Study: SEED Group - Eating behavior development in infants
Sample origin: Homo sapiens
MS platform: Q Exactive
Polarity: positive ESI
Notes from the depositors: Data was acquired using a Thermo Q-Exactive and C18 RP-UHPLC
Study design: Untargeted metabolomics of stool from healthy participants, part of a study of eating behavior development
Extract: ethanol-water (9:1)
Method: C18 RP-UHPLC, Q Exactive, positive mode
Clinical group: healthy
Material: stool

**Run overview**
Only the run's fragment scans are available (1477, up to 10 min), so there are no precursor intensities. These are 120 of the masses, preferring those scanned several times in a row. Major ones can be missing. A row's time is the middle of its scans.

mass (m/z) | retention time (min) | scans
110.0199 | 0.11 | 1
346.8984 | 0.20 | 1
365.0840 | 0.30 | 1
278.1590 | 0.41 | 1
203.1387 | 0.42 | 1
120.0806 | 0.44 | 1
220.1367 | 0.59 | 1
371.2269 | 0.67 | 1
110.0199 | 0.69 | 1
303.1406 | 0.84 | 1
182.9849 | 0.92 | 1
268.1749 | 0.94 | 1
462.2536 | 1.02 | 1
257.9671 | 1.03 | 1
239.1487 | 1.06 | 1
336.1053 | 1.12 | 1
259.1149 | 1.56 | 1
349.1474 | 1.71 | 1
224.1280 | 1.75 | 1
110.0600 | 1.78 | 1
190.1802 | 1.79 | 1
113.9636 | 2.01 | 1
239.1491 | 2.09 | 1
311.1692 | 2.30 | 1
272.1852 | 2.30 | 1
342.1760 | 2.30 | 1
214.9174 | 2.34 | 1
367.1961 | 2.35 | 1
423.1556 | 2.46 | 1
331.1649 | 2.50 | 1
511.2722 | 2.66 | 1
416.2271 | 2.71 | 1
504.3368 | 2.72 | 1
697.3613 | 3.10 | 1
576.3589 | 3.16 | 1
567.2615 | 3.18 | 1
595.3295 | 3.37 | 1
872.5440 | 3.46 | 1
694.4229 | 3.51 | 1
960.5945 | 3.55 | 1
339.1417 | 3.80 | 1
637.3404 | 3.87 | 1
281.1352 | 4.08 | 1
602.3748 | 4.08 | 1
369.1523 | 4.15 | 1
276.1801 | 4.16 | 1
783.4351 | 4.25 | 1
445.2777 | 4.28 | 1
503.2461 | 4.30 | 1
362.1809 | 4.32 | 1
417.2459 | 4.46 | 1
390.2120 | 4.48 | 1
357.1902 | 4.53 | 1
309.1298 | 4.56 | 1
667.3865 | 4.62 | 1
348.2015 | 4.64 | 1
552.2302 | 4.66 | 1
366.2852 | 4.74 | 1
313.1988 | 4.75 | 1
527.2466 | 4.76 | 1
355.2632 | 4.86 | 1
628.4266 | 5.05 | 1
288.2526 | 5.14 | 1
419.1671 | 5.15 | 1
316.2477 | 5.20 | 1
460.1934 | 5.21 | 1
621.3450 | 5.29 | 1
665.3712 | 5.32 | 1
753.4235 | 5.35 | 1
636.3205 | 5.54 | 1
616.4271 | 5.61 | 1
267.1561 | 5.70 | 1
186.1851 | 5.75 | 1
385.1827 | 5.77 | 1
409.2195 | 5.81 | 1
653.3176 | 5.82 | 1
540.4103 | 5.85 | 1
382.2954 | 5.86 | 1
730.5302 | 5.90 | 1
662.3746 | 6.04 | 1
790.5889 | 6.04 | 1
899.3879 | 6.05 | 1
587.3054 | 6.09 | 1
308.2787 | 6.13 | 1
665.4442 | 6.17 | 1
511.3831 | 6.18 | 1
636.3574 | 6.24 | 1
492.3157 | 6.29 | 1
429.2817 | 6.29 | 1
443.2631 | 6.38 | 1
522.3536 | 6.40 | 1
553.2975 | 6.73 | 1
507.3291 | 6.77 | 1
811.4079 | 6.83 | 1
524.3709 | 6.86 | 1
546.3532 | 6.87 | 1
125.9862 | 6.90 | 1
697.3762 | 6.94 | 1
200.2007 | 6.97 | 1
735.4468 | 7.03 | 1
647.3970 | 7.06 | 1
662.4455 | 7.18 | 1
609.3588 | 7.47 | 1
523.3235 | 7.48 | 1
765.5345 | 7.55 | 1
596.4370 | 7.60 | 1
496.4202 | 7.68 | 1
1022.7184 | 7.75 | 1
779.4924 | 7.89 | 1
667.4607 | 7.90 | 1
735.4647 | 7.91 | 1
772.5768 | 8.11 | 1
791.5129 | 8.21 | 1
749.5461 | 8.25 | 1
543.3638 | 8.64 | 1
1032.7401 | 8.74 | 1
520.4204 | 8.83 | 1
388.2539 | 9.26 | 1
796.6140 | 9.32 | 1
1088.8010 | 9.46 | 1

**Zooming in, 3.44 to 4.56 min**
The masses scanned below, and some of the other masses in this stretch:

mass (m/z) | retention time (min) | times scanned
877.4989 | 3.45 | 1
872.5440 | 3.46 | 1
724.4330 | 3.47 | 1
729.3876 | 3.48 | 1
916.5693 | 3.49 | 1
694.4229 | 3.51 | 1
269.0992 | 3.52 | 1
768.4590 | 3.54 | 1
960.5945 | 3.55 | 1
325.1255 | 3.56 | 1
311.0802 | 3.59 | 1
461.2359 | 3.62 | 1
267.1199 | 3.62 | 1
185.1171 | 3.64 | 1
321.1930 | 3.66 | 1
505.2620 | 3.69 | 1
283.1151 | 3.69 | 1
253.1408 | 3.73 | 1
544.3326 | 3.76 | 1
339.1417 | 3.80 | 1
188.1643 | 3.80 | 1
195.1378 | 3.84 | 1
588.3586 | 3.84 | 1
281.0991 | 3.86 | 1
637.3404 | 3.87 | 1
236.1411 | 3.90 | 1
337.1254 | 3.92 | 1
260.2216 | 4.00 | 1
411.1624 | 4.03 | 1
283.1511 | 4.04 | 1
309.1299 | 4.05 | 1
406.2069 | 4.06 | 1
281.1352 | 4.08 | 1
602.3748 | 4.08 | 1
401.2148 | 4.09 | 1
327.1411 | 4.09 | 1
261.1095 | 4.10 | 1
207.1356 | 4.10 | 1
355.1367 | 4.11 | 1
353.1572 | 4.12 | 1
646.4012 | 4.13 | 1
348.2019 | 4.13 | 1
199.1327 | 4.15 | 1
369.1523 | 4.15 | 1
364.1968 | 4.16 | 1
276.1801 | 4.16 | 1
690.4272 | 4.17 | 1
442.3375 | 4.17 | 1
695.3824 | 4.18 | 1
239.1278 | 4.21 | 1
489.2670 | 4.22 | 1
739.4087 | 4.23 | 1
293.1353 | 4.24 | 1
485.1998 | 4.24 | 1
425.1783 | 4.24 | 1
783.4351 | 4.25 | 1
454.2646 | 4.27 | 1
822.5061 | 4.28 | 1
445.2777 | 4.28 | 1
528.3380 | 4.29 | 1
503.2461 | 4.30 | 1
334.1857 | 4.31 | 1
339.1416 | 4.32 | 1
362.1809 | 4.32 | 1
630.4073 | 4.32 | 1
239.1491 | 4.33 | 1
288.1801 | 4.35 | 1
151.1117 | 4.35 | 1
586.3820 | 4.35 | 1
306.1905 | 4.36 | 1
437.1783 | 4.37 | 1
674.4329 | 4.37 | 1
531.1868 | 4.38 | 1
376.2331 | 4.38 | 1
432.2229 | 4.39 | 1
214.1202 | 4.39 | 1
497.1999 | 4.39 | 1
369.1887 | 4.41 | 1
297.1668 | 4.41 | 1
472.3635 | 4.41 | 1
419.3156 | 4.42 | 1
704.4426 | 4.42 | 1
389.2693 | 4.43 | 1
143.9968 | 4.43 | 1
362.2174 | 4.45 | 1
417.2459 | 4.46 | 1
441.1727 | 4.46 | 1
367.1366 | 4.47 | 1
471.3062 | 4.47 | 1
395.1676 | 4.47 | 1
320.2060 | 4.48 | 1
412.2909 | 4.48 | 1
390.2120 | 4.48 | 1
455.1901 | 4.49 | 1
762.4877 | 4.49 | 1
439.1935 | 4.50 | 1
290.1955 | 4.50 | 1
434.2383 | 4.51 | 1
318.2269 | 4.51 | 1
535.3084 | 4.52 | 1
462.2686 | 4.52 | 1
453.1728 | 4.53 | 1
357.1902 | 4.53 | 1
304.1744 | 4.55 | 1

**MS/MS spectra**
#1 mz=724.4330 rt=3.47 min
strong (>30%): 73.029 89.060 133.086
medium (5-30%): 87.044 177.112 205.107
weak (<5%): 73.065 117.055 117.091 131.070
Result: Ion C31H66NO17+, likely [M+NH4]+ of C31H62O17; structure open. Estimated probability 0.82. Likely class: Carboxylic acids and derivatives.
Assigned peaks: 73.029 = C3H5O2+; 87.044 = C4H7O2+; 89.060 = C4H9O2+; 177.112 = C8H17O4+; 205.107 = C9H17O5+
Candidates for C31H62O17 [M+NH4]+, with the chance of each: O=C(O)CCOCCOCCOCCOCCOCCOCCOCCOCCOCCOCCOCCOCCOCCOCCO: 0.15; O=COCCOCCOCCOCCOCCOCCOCCOCCOCCOCCOCCOCCOCCOCCOCCO (in silico): 0.10; COC(=O)COCCOCCOCCOCCOCCOCCOCCOCCOCCOCCOCCOCCOCCOCCO: 0.08; other: 0.67

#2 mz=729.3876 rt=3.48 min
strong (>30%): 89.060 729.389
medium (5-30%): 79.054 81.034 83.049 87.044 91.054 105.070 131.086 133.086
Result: Comes out with scan 1, and the two masses fit one molecule, C31H62O17, as [M+NH4]+ there and [M+Na]+ here. So this ion is probably C31H62NaO17+.
Assigned peaks: 79.054 = C6H7+; 81.034 = C5H5O+; 83.049 = C5H7O+; 87.044 = C4H7O2+; 89.060 = C4H9O2+; 91.054 = C7H7+; 105.070 = C8H9+; 131.086 = C10H11+; 729.389 = C31H62NaO17+ (precursor)

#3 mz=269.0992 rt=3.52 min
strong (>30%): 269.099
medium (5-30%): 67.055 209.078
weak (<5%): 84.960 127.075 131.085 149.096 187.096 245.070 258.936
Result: Neutral losses: C2H4O2 to 209.078. By mass alone: 131.085 C10H11+, 127.075 C7H11O2+, 67.055 C5H7+.

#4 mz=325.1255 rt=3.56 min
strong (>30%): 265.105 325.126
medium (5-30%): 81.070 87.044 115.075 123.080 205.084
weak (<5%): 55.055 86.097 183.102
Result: Neutral losses: C2H4O2 to 265.105. By mass alone: 123.080 C8H11O+, 115.075 C6H11O2+, 87.044 C4H7O2+, 86.097 C5H12N+, 81.070 C6H9+, 55.055 C4H7+.

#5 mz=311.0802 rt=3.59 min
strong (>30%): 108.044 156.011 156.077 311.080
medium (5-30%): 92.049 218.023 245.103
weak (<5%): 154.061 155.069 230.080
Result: C12H14N4O4S, seen as [M+H]+. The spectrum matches Sulfadimethoxine, COc1cc(NS(=O)(=O)c2ccc(N)cc2)nc(OC)n1 (MSI level 2). Ambiguous: Sulfadoxine (COc1ncnc(NS(=O)(=O)c2ccc(N)cc2)c1OC) fits too. Belongs to Benzenoids > Benzene and substituted derivatives.
Assigned peaks: 92.049 = C6H6N+; 108.044 = C6H6NO+; 154.061 = C6H8N3O2+; 156.011 = C6H6NO2S+; 156.077 = C6H10N3O2+; 218.023 = C6H8N3O4S+ loss of C6H7N; 245.103 = C12H13N4O2+ loss of H2O2S; 311.080 = C12H15N4O4S+ (precursor)

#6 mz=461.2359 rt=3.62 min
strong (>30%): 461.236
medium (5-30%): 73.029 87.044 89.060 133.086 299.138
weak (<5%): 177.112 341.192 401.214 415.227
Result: Ion C20H38NaO10+, likely [M+Na]+ of C20H38O10; structure open. This ion alone may not settle the call. Estimated probability 0.86.
Assigned peaks: 73.029 = C3H5O2+; 87.044 = C4H7O2+; 89.060 = C4H9O2+; 177.112 = C8H17O4+; 341.192 = C16H30NaO6+; 401.214 = C18H34NaO8+ loss of C2H4O2; 461.236 = C20H38NaO10+ (precursor)

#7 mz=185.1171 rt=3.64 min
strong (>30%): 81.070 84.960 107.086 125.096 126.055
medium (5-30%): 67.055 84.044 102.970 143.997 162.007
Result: Ion C10H17O3+, likely [M+H]+ of C10H16O3; structure open. Much of the strong signal is not assigned to this ion.

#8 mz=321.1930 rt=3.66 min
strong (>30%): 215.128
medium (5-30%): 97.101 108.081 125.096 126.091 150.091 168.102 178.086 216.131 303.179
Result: By mass alone: 150.091 C9H12NO+, 126.091 C7H12NO+, 125.096 C8H13O+, 108.081 C7H10N+, 97.101 C7H13+.

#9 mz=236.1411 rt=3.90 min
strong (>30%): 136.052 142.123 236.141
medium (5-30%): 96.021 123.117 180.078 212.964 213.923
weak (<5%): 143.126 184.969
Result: Tentative composition C11H23ClNO2+. A better scan would help confirm this. Estimated probability 0.71.
Assigned peaks: 96.021 = C2H7ClNO+; 123.117 = C9H15+; 136.052 = C5H11ClNO+; 142.123 = C8H16NO+ loss of C3H7ClO; 180.078 = C7H15ClNO2+ loss of C4H8; 236.141 = C11H23ClNO2+ (precursor)
Candidates for C11H22ClNO2 [M+H]+, with the chance of each: CC1(C)CC(O)CC(C)(C)N1OCCCl (in silico): 0.12; other: 0.88

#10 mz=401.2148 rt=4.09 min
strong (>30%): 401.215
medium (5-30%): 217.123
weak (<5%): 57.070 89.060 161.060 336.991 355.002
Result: By mass alone: 89.060 C4H9O2+, 57.070 C4H9+. Formula candidates: C24H33O3S+ 0.40.

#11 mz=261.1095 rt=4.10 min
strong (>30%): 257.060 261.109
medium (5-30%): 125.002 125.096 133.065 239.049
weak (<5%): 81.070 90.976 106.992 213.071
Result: Tentative composition C13H18NaO4+. The call may need more than this one scan.

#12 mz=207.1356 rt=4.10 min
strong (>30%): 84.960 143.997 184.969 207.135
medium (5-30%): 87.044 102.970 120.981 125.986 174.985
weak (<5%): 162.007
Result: Composition C11H20NaO2+; not identified further. This ion alone may not settle the call. Much of the strong signal is not assigned to this ion.

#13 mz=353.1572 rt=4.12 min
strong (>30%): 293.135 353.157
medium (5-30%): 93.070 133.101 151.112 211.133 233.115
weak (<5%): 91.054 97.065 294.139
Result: Ion C16H26NaO7+, likely [M+Na]+ of C16H26O7; structure open. Estimated probability 0.95.
Assigned peaks: 91.054 = C7H7+; 93.070 = C7H9+; 97.065 = C6H9O+; 151.112 = C10H15O+; 211.133 = C12H19O3+; 233.115 = C12H18NaO3+; 293.135 = C14H22NaO5+ loss of C2H4O2; 353.157 = C16H26NaO7+ (precursor)

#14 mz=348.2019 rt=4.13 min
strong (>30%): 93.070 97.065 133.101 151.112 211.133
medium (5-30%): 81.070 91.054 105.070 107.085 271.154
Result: Appears at about the same time as scan 13, and together they fit one molecule, C16H26O7, as [M+Na]+ there and [M+NH4]+ here. The ion is then C16H30NO7+.
Assigned peaks: 81.070 = C6H9+; 91.054 = C7H7+; 93.070 = C7H9+; 97.065 = C6H9O+; 105.070 = C8H9+; 107.085 = C8H11+; 151.112 = C10H15O+; 211.133 = C12H19O3+; 271.154 = C14H23O5+ loss of C2H7NO2

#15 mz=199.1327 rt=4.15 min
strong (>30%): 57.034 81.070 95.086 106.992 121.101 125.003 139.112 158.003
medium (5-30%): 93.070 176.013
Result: Tentative composition C11H19O3+. Estimated probability 0.81.
Assigned peaks: 57.034 = C3H5O+; 81.070 = C6H9+; 93.070 = C7H9+; 95.086 = C7H11+; 121.101 = C9H13+ loss of C2H6O3; 139.112 = C9H15O+ loss of C2H4O2

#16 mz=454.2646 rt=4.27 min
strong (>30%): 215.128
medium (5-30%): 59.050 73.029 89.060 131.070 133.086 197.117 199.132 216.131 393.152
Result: By mass alone: 131.070 C6H11O3+, 89.060 C4H9O2+, 73.029 C3H5O2+, 59.050 C3H7O+. Often a marker: 89.060 (polyethylene glycol unit); isomers are possible.

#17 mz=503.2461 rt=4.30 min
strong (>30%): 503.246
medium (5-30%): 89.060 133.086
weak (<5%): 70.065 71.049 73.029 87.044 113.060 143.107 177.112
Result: By mass alone: 143.107 C8H15O2+, 113.060 C6H9O2+, 89.060 C4H9O2+, 87.044 C4H7O2+, 73.029 C3H5O2+, 71.049 C4H7O+, 70.065 C4H8N+. Often a marker: 89.060 (polyethylene glycol unit); isomers are possible.

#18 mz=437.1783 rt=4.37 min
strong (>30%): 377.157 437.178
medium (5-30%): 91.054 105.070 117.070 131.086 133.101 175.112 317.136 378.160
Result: Ion C20H30NaO9+, likely [M+Na]+ of C20H30O9; structure open. Estimated probability 0.99. Likely class: Carboxylic acids and derivatives.
Assigned peaks: 91.054 = C7H7+; 105.070 = C8H9+; 117.070 = C9H9+; 131.086 = C10H11+; 175.112 = C12H15O+; 317.136 = C16H22NaO5+; 377.157 = C18H26NaO7+ loss of C2H4O2; 437.178 = C20H30NaO9+ (precursor)

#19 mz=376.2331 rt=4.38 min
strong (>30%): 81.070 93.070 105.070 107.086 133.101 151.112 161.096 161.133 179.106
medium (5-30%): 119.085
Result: Ion C18H34NO7+, likely [M+NH4]+ of C18H30O7; structure open. Estimated probability 0.96.
Assigned peaks: 81.070 = C6H9+; 93.070 = C7H9+; 105.070 = C8H9+; 107.086 = C8H11+; 119.085 = C9H11+; 151.112 = C10H15O+; 161.096 = C11H13O+; 161.133 = C12H17+; 179.106 = C11H15O2+

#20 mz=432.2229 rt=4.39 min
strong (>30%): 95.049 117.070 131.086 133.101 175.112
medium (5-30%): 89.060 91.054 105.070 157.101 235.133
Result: Comes out with scan 18, and the two masses fit one molecule, C20H30O9, as [M+Na]+ there and [M+NH4]+ here. That would make the ion C20H34NO9+.
Assigned peaks: 89.060 = C4H9O2+; 91.054 = C7H7+; 95.049 = C6H7O+; 105.070 = C8H9+; 117.070 = C9H9+; 131.086 = C10H11+; 157.101 = C12H13+; 175.112 = C12H15O+; 235.133 = C14H19O3+

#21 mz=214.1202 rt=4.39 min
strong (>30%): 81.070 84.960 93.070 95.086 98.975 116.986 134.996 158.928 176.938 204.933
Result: Composition C12H17NNaO+; not identified further. This ion alone may not settle the call.

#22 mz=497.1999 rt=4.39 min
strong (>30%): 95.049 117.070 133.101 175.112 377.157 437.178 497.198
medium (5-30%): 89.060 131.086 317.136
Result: Ion C22H34NaO11+, likely [M+Na]+ of C22H34O11; structure open. Estimated probability 0.80.
Assigned peaks: 89.060 = C4H9O2+; 95.049 = C6H7O+; 117.070 = C9H9+; 131.086 = C10H11+; 175.112 = C12H15O+; 317.136 = C16H22NaO5+; 377.157 = C18H26NaO7+; 437.178 = C20H30NaO9+ loss of C2H4O2; 497.198 = C22H34NaO11+ (precursor)

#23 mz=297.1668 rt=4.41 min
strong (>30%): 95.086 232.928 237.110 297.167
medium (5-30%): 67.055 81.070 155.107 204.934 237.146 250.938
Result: Ion C14H26NaO5+, likely [M+Na]+ of C14H26O5; structure open. Estimated probability 0.81.
Assigned peaks: 67.055 = C5H7+; 81.070 = C6H9+; 95.086 = C7H11+; 155.107 = C9H15O2+; 237.110 = C11H18NaO4+ loss of C3H8O; 237.146 = C12H22NaO3+ loss of C2H4O2; 297.167 = C14H26NaO5+ (precursor)

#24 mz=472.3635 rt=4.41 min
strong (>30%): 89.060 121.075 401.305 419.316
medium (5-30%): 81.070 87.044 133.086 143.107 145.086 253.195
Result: Tentatively 27-Norcholestanehexol, CC(CCC(O)C(O)CO)C1CCC2C3C(O)CC4CC(O)CCC4(C)C3CC(O)C12C or a related isomer (C26H46O6, [M+NH4]+). Estimated probability 0.51.
Assigned peaks: 81.070 = C6H9+; 87.044 = C4H7O2+; 143.107 = C8H15O2+; 145.086 = C7H13O3+; 253.195 = C19H25+; 401.305 = C26H41O3+; 419.316 = C26H43O4+ loss of 2 H2O + NH3
Candidates for C26H46O6 [M+NH4]+, with the chance of each: 27-Norcholestanehexol, CC(CCC(O)C(O)CO)C1CCC2C3C(O)CC4CC(O)CCC4(C)C3CC(O)C12C: 0.44; other: 0.56

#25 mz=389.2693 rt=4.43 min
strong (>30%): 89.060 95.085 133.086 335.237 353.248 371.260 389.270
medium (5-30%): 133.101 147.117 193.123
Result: Composition C24H37O4+; not identified further. Estimated probability 0.99. Likely class: Steroids and steroid derivatives.
Assigned peaks: 95.085 = C7H11+; 147.117 = C11H15+; 193.123 = C12H17O2+; 335.237 = C24H31O+ loss of 3 H2O; 353.248 = C24H33O2+ loss of 2 H2O; 389.270 = C24H37O4+ (precursor)

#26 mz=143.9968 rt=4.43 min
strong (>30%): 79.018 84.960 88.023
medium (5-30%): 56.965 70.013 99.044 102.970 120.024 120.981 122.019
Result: Likely inorganic or metal-containing ion. A better scan would help confirm this. Estimated probability 0.78.

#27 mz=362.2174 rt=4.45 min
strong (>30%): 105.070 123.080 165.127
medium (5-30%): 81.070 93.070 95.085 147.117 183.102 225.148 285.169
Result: Ion C17H32NO7+, likely [M+NH4]+ of C17H28O7; structure open. Estimated probability 0.99. Likely class: Carboxylic acids and derivatives.
Assigned peaks: 81.070 = C6H9+; 93.070 = C7H9+; 95.085 = C7H11+; 105.070 = C8H9+; 123.080 = C8H11O+; 147.117 = C11H15+; 165.127 = C11H17O+; 183.102 = C10H15O3+; 225.148 = C13H21O3+; 285.169 = C15H25O5+ loss of C2H7NO2

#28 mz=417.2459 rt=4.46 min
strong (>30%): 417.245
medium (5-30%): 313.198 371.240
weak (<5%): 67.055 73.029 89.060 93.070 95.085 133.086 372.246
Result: Tentative composition C19H38NaO8+. Estimated probability 0.51.
Assigned peaks: 67.055 = C5H7+; 73.029 = C3H5O2+; 89.060 = C4H9O2+; 93.070 = C7H9+; 95.085 = C7H11+; 313.198 = C15H30NaO5+; 371.240 = C18H36NaO6+ loss of CH2O2; 417.245 = C19H38NaO8+ (precursor)

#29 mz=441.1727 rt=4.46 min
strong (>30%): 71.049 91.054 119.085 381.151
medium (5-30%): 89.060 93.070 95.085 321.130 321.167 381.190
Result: Neutral losses: C2H4O2 to 381.151. By mass alone: 119.085 C9H11+, 95.085 C7H11+, 93.070 C7H9+, 91.054 C7H7+, 89.060 C4H9O2+, 71.049 C4H7O+. Often a marker: 91.054 (benzyl or tropylium); isomers are possible. Formula candidates: C19H30NaO10+ 0.28.

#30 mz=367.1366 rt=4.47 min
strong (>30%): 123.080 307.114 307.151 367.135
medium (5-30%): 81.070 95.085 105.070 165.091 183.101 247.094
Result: Ion C16H24NaO8+, likely [M+Na]+ of C16H24O8; structure open. Estimated probability 0.87.
Assigned peaks: 81.070 = C6H9+; 95.085 = C7H11+; 105.070 = C8H9+; 123.080 = C8H11O+; 165.091 = C10H13O2+; 183.101 = C10H15O3+; 247.094 = C12H16NaO4+; 307.114 = C14H20NaO6+ loss of C2H4O2; 367.135 = C16H24NaO8+ (precursor)
Candidates for C16H24O8 [M+Na]+, with the chance of each: CC(=O)OC1C(C)C(C)C(OC(C)=O)C(OC(C)=O)C1OC(C)=O: 0.20; [(2R,3S)-2,3,5-triacetyloxyoct-7-enyl] acetate, C=CCC(CC(OC(C)=O)C(COC(C)=O)OC(C)=O)OC(C)=O: 0.05; (2,3,4-triacetyloxy-5-methylcyclohexyl)methyl acetate, CC(=O)OCC1CC(C)C(OC(C)=O)C(OC(C)=O)C1OC(C)=O: 0.03; other: 0.72

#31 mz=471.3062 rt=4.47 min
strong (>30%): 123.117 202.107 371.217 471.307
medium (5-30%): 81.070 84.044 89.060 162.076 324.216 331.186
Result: Tentative composition C24H43N2O7+. A better scan would help confirm this. Estimated probability 0.75.
Assigned peaks: 81.070 = C6H9+; 84.044 = C4H6NO+; 123.117 = C9H15+; 162.076 = C6H12NO4+; 202.107 = C9H16NO4+; 324.216 = C18H30NO4+; 331.186 = C15H27N2O6+; 371.217 = C18H31N2O6+; 471.307 = C24H43N2O7+ (precursor)

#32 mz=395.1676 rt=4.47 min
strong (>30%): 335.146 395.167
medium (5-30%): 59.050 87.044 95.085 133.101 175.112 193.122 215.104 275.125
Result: Ion C18H28NaO8+, likely [M+Na]+ of C18H28O8; structure open. Estimated probability 0.99. Likely class: Carboxylic acids and derivatives.
Assigned peaks: 87.044 = C4H7O2+; 95.085 = C7H11+; 175.112 = C12H15O+; 193.122 = C12H17O2+; 215.104 = C12H16NaO2+; 275.125 = C14H20NaO4+; 335.146 = C16H24NaO6+ loss of C2H4O2; 395.167 = C18H28NaO8+ (precursor)
Candidates for C18H28O8 [M+Na]+, with the chance of each: CC(=O)OC(C)CC(CC(CC1CCCC(=O)O1)OC(C)=O)OC(C)=O (in silico): 0.06; CC(=O)OC(C)C(OC(C)=O)C(OC(C)=O)C1(C)OC(=O)CCC1(C)C: 0.04; other: 0.90

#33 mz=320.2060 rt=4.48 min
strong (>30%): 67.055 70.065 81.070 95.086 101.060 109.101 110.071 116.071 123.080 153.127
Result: Tentative composition C15H30NO6+. A better scan would help confirm this. Estimated probability 0.75.
Assigned peaks: 67.055 = C5H7+; 70.065 = C4H8N+; 81.070 = C6H9+; 95.086 = C7H11+; 101.060 = C5H9O2+; 109.101 = C8H13+; 116.071 = C5H10NO2+; 123.080 = C8H11O+; 153.127 = C10H17O+

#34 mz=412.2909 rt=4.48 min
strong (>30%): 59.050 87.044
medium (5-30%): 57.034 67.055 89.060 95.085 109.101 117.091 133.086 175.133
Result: Tentative composition C19H42NO8+. Estimated probability 0.66.
Assigned peaks: 57.034 = C3H5O+; 59.050 = C3H7O+; 67.055 = C5H7+; 87.044 = C4H7O2+; 89.060 = C4H9O2+; 95.085 = C7H11+; 109.101 = C8H13+; 117.091 = C6H13O2+; 175.133 = C9H19O3+
Candidates for C19H38O8 [M+NH4]+, with the chance of each: CC(COC(C)COC(C)COC(C)COC(C)COC(C)CO)OC=O (in silico): 0.10; CC(O)COC(C)COC(C)COC(C)COC(C)COC(C)COC=O (in silico): 0.06; other: 0.84

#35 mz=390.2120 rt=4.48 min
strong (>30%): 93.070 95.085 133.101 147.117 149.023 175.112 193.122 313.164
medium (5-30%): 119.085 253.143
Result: Elutes with scan 32, and together they fit one molecule, C18H28O8, as [M+Na]+ there and [M+NH4]+ here. So this ion is probably C18H32NO8+.
Assigned peaks: 93.070 = C7H9+; 95.085 = C7H11+; 119.085 = C9H11+; 147.117 = C11H15+; 149.023 = C8H5O3+; 175.112 = C12H15O+; 193.122 = C12H17O2+; 253.143 = C14H21O4+; 313.164 = C16H25O6+ loss of C2H7NO2

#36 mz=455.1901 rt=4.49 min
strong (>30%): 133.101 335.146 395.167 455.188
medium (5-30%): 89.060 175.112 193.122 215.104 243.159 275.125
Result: Ion C20H32NaO10+, likely [M+Na]+ of C20H32O10; structure open. Estimated probability 0.79.
Assigned peaks: 89.060 = C4H9O2+; 175.112 = C12H15O+; 193.122 = C12H17O2+; 215.104 = C12H16NaO2+; 243.159 = C13H23O4+; 275.125 = C14H20NaO4+; 335.146 = C16H24NaO6+; 395.167 = C18H28NaO8+ loss of C2H4O2; 455.188 = C20H32NaO10+ (precursor)
Candidates for C20H32O10 [M+Na]+, with the chance of each: 5,6,7,8-tetraacetyloxydodecanoic acid, CCCCC(OC(C)=O)C(OC(C)=O)C(OC(C)=O)C(CCCC(=O)O)OC(C)=O: 0.20; other: 0.80

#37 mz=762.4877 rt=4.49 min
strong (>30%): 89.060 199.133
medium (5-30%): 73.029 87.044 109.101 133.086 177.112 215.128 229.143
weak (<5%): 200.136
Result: Tentative composition C35H72NO16+. Estimated probability 0.57.
Assigned peaks: 73.029 = C3H5O2+; 87.044 = C4H7O2+; 89.060 = C4H9O2+; 109.101 = C8H13+; 177.112 = C8H17O4+; 199.133 = C11H19O3+; 215.128 = C11H19O4+; 229.143 = C12H21O4+

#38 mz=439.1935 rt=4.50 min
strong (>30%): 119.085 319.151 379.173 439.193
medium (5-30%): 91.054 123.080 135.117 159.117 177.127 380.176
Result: Ion C20H32NaO9+, likely [M+Na]+ of C20H32O9; structure open. Estimated probability 0.99. Likely class: Carboxylic acids and derivatives.
Assigned peaks: 91.054 = C7H7+; 119.085 = C9H11+; 123.080 = C8H11O+; 135.117 = C10H15+; 159.117 = C12H15+; 177.127 = C12H17O+; 319.151 = C16H24NaO5+; 379.173 = C18H28NaO7+ loss of C2H4O2; 439.193 = C20H32NaO9+ (precursor)

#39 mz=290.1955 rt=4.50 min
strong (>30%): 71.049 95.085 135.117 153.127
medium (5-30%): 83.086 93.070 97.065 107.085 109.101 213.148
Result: Ion C14H28NO5+, likely [M+NH4]+ of C14H24O5; structure open. Estimated probability 0.83.
Assigned peaks: 71.049 = C4H7O+; 83.086 = C6H11+; 93.070 = C7H9+; 95.085 = C7H11+; 97.065 = C6H9O+; 107.085 = C8H11+; 109.101 = C8H13+; 135.117 = C10H15+; 153.127 = C10H17O+; 213.148 = C12H21O3+ loss of C2H7NO2

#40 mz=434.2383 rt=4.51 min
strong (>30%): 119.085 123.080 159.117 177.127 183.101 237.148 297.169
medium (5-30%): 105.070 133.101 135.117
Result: Comes out with scan 38, and together they fit one molecule, C20H32O9, as [M+Na]+ there and [M+NH4]+ here. The ion is then C20H36NO9+.
Assigned peaks: 105.070 = C8H9+; 119.085 = C9H11+; 123.080 = C8H11O+; 135.117 = C10H15+; 159.117 = C12H15+; 177.127 = C12H17O+; 183.101 = C10H15O3+; 237.148 = C14H21O3+; 297.169 = C16H25O5+

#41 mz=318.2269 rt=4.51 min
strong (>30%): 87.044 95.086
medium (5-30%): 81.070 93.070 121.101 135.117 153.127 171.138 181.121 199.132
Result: Ion C16H32NO5+, likely [M+NH4]+ of C16H28O5; structure open. A better scan would help confirm this. Estimated probability 0.91.
Assigned peaks: 81.070 = C6H9+; 87.044 = C4H7O2+; 93.070 = C7H9+; 95.086 = C7H11+; 121.101 = C9H13+; 135.117 = C10H15+; 153.127 = C10H17O+; 171.138 = C10H19O2+; 199.132 = C11H19O3+

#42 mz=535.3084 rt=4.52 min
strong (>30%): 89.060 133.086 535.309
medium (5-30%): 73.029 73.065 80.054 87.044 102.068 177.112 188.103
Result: Ion C24H48NaO11+, likely [M+Na]+ of C24H48O11; structure open. This ion alone may not settle the call. Estimated probability 0.74.
Assigned peaks: 73.029 = C3H5O2+; 73.065 = C4H9O+; 87.044 = C4H7O2+; 89.060 = C4H9O2+; 177.112 = C8H17O4+; 535.309 = C24H48NaO11+ (precursor)

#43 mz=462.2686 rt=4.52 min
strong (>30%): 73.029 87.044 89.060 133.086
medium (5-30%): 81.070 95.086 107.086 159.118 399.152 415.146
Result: Tentative composition C22H40NO9+. This ion alone may not settle the call. Estimated probability 0.62.
Assigned peaks: 73.029 = C3H5O2+; 81.070 = C6H9+; 87.044 = C4H7O2+; 89.060 = C4H9O2+; 95.086 = C7H11+; 107.086 = C8H11+; 159.118 = C12H15+

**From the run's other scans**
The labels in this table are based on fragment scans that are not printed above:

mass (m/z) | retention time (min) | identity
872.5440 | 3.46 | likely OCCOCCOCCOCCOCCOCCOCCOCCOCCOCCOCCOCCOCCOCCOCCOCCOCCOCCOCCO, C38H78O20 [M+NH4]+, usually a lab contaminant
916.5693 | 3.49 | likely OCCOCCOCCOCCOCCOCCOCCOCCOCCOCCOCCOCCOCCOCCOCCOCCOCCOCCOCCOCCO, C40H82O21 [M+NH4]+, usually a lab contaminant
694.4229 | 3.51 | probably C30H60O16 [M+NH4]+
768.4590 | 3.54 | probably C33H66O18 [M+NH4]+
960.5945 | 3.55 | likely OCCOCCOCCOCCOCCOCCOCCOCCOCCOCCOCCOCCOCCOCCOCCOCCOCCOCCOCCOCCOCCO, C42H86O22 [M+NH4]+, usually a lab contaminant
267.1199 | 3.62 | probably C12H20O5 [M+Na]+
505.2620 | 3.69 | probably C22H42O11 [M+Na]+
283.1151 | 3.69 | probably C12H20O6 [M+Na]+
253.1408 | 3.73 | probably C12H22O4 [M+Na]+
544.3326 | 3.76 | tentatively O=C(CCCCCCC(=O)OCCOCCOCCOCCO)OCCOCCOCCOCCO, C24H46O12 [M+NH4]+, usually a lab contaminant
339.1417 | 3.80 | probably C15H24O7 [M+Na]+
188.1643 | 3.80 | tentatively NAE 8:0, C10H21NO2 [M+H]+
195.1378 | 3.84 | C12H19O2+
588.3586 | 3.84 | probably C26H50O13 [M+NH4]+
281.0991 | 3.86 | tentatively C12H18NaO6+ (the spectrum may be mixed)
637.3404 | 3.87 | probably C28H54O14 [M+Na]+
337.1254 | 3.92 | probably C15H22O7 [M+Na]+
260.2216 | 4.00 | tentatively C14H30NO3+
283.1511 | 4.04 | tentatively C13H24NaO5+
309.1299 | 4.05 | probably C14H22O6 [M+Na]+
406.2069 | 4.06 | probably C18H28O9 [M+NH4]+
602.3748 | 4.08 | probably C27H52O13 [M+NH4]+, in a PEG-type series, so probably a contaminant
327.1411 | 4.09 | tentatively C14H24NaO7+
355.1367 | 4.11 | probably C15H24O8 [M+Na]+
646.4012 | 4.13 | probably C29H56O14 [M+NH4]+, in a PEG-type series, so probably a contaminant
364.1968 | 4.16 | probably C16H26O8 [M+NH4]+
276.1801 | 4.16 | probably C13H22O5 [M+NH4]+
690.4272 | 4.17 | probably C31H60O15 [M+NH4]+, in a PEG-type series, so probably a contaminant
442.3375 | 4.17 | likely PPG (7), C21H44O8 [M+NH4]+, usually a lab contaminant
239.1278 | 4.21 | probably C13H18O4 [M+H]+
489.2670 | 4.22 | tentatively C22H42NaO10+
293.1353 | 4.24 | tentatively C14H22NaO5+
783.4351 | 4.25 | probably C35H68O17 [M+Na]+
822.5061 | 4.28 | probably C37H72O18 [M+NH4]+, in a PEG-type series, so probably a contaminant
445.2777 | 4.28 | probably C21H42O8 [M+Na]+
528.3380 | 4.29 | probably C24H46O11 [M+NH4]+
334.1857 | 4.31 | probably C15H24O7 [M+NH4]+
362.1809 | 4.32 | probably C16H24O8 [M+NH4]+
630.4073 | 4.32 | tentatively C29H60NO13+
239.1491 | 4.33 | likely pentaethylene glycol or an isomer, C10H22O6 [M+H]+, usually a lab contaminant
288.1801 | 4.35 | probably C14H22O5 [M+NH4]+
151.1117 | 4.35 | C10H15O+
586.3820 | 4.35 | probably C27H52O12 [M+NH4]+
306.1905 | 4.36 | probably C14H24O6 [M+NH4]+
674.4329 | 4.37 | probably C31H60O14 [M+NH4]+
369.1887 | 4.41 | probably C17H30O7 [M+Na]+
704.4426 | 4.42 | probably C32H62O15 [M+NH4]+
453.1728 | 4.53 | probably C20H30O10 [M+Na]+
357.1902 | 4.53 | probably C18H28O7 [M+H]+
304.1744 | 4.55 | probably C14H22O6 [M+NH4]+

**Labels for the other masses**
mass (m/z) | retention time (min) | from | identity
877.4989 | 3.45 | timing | probably [M+Na]+ of the molecule that gives 872.5440 (C38H78O20), usually a lab contaminant
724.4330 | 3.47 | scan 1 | probably C31H62O17 [M+NH4]+
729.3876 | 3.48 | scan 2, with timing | probably [M+Na]+ of the molecule that gives 724.4330 (C31H62O17)
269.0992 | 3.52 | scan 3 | no label
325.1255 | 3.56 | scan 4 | no label
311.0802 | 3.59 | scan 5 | putatively Sulfadimethoxine or an isomer, C12H14N4O4S [M+H]+, often an added standard
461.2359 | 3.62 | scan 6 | probably C20H38O10 [M+Na]+
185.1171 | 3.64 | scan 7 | probably C10H16O3 [M+H]+ (the spectrum may be mixed)
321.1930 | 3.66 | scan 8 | no label
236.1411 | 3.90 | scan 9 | tentatively C11H23ClNO2+
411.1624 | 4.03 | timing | probably [M+Na]+ of the molecule that gives 406.2069 (C18H28O9)
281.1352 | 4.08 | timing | probably [M+Na]+ of the molecule that gives 276.1801 (C13H22O5)
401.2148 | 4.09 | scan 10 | no label
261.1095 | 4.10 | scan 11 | tentatively C13H18NaO4+
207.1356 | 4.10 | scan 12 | probably C11H20NaO2+ (the spectrum may be mixed)
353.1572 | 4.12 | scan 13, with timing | probably [M+Na]+ of the molecule that gives 348.2019 (C16H26O7)
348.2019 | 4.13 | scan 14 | probably C16H26O7 [M+NH4]+
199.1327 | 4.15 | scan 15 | tentatively C11H19O3+
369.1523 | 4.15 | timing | probably [M+Na]+ of the molecule that gives 364.1968 (C16H26O8)
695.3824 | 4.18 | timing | probably [M+Na]+ of the molecule that gives 690.4272 (C31H60O15), in a PEG-type series, so probably a contaminant
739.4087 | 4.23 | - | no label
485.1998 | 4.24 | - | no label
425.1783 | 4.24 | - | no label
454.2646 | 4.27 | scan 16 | no label
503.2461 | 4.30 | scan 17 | no label
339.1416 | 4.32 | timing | probably [M+Na]+ of the molecule that gives 334.1857 (C15H24O7)
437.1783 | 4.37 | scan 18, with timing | probably [M+Na]+ of the molecule that gives 432.2229 (C20H30O9)
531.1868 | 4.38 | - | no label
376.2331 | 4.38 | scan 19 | probably C18H30O7 [M+NH4]+
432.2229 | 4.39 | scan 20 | probably C20H30O9 [M+NH4]+
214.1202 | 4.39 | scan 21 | probably C12H17NNaO+
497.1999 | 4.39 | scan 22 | probably C22H34O11 [M+Na]+
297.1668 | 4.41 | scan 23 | probably C14H26O5 [M+Na]+
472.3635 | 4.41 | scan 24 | tentatively 27-Norcholestanehexol or an isomer, C26H46O6 [M+NH4]+
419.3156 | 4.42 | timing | probably [M+H-2H2O]+ of the molecule that gives 472.3635 (tentatively 27-Norcholestanehexol or an isomer)
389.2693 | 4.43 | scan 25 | C24H37O4+
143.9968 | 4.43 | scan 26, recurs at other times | probably an inorganic or metal-containing ion (perhaps background, or a peak's tail)
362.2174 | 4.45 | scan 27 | probably C17H28O7 [M+NH4]+
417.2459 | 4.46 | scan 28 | tentatively C19H38NaO8+
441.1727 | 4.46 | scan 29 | no label
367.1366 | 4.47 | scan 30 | probably C16H24O8 [M+Na]+
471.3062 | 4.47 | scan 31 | tentatively C24H43N2O7+
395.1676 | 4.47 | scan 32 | probably C18H28O8 [M+Na]+
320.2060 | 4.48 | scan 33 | tentatively C15H30NO6+
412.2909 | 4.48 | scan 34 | tentatively C19H42NO8+
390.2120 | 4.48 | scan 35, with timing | probably [M+NH4]+ of the molecule that gives 395.1676 (C18H28O8)
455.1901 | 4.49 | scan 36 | probably C20H32O10 [M+Na]+
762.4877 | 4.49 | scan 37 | tentatively C35H72NO16+
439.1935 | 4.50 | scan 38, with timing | probably [M+Na]+ of the molecule that gives 434.2383 (C20H32O9)
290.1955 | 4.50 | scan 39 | probably C14H24O5 [M+NH4]+
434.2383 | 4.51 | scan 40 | probably C20H32O9 [M+NH4]+
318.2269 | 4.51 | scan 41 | probably C16H28O5 [M+NH4]+
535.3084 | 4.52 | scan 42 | probably C24H48O11 [M+Na]+
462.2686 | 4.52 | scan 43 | tentatively C22H40NO9+

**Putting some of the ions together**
- At 3.46 min, 2 masses probably come from one molecule, likely OCCOCCOCCOCCOCCOCCOCCOCCOCCOCCOCCOCCOCCOCCOCCOCCOCCOCCOCCO (C38H78O20), usually a lab contaminant: 872.5440 [M+NH4]+ and 877.4989 [M+Na]+.
- At 3.47 min, 2 masses probably come from one molecule, C31H62O17: 724.4330 [M+NH4]+ and 729.3876 [M+Na]+.
- At 4.06 min, 2 masses probably come from one molecule, C18H28O9: 406.2069 [M+NH4]+ and 411.1624 [M+Na]+.
- At 4.13 min, 2 masses probably come from one molecule, C16H26O7: 348.2019 [M+NH4]+ and 353.1572 [M+Na]+.
- At 4.16 min, 2 masses probably come from one molecule, C16H26O8: 364.1968 [M+NH4]+ and 369.1523 [M+Na]+.
- At 4.16 min, 2 masses probably come from one molecule, C13H22O5: 276.1801 [M+NH4]+ and 281.1352 [M+Na]+.
- At 4.17 min, 2 masses probably come from one molecule, C31H60O15, in a PEG-type series, so probably a contaminant: 690.4272 [M+NH4]+ and 695.3824 [M+Na]+.
- At 4.31 min, 2 masses probably come from one molecule, C15H24O7: 334.1857 [M+NH4]+ and 339.1416 [M+Na]+.
- At 4.39 min, 2 masses probably come from one molecule, C20H30O9: 432.2229 [M+NH4]+ and 437.1783 [M+Na]+.
- At 4.41 min, 2 masses probably come from one molecule, tentatively 27-Norcholestanehexol or an isomer (C26H46O6): 472.3635 [M+NH4]+ and 419.3156 [M+H-2H2O]+.
- At 4.47 min, 2 masses probably come from one molecule, C18H28O8: 395.1676 [M+Na]+ and 390.2120 [M+NH4]+.
- At 4.51 min, 2 masses probably come from one molecule, C20H32O9: 434.2383 [M+NH4]+ and 439.1935 [M+Na]+.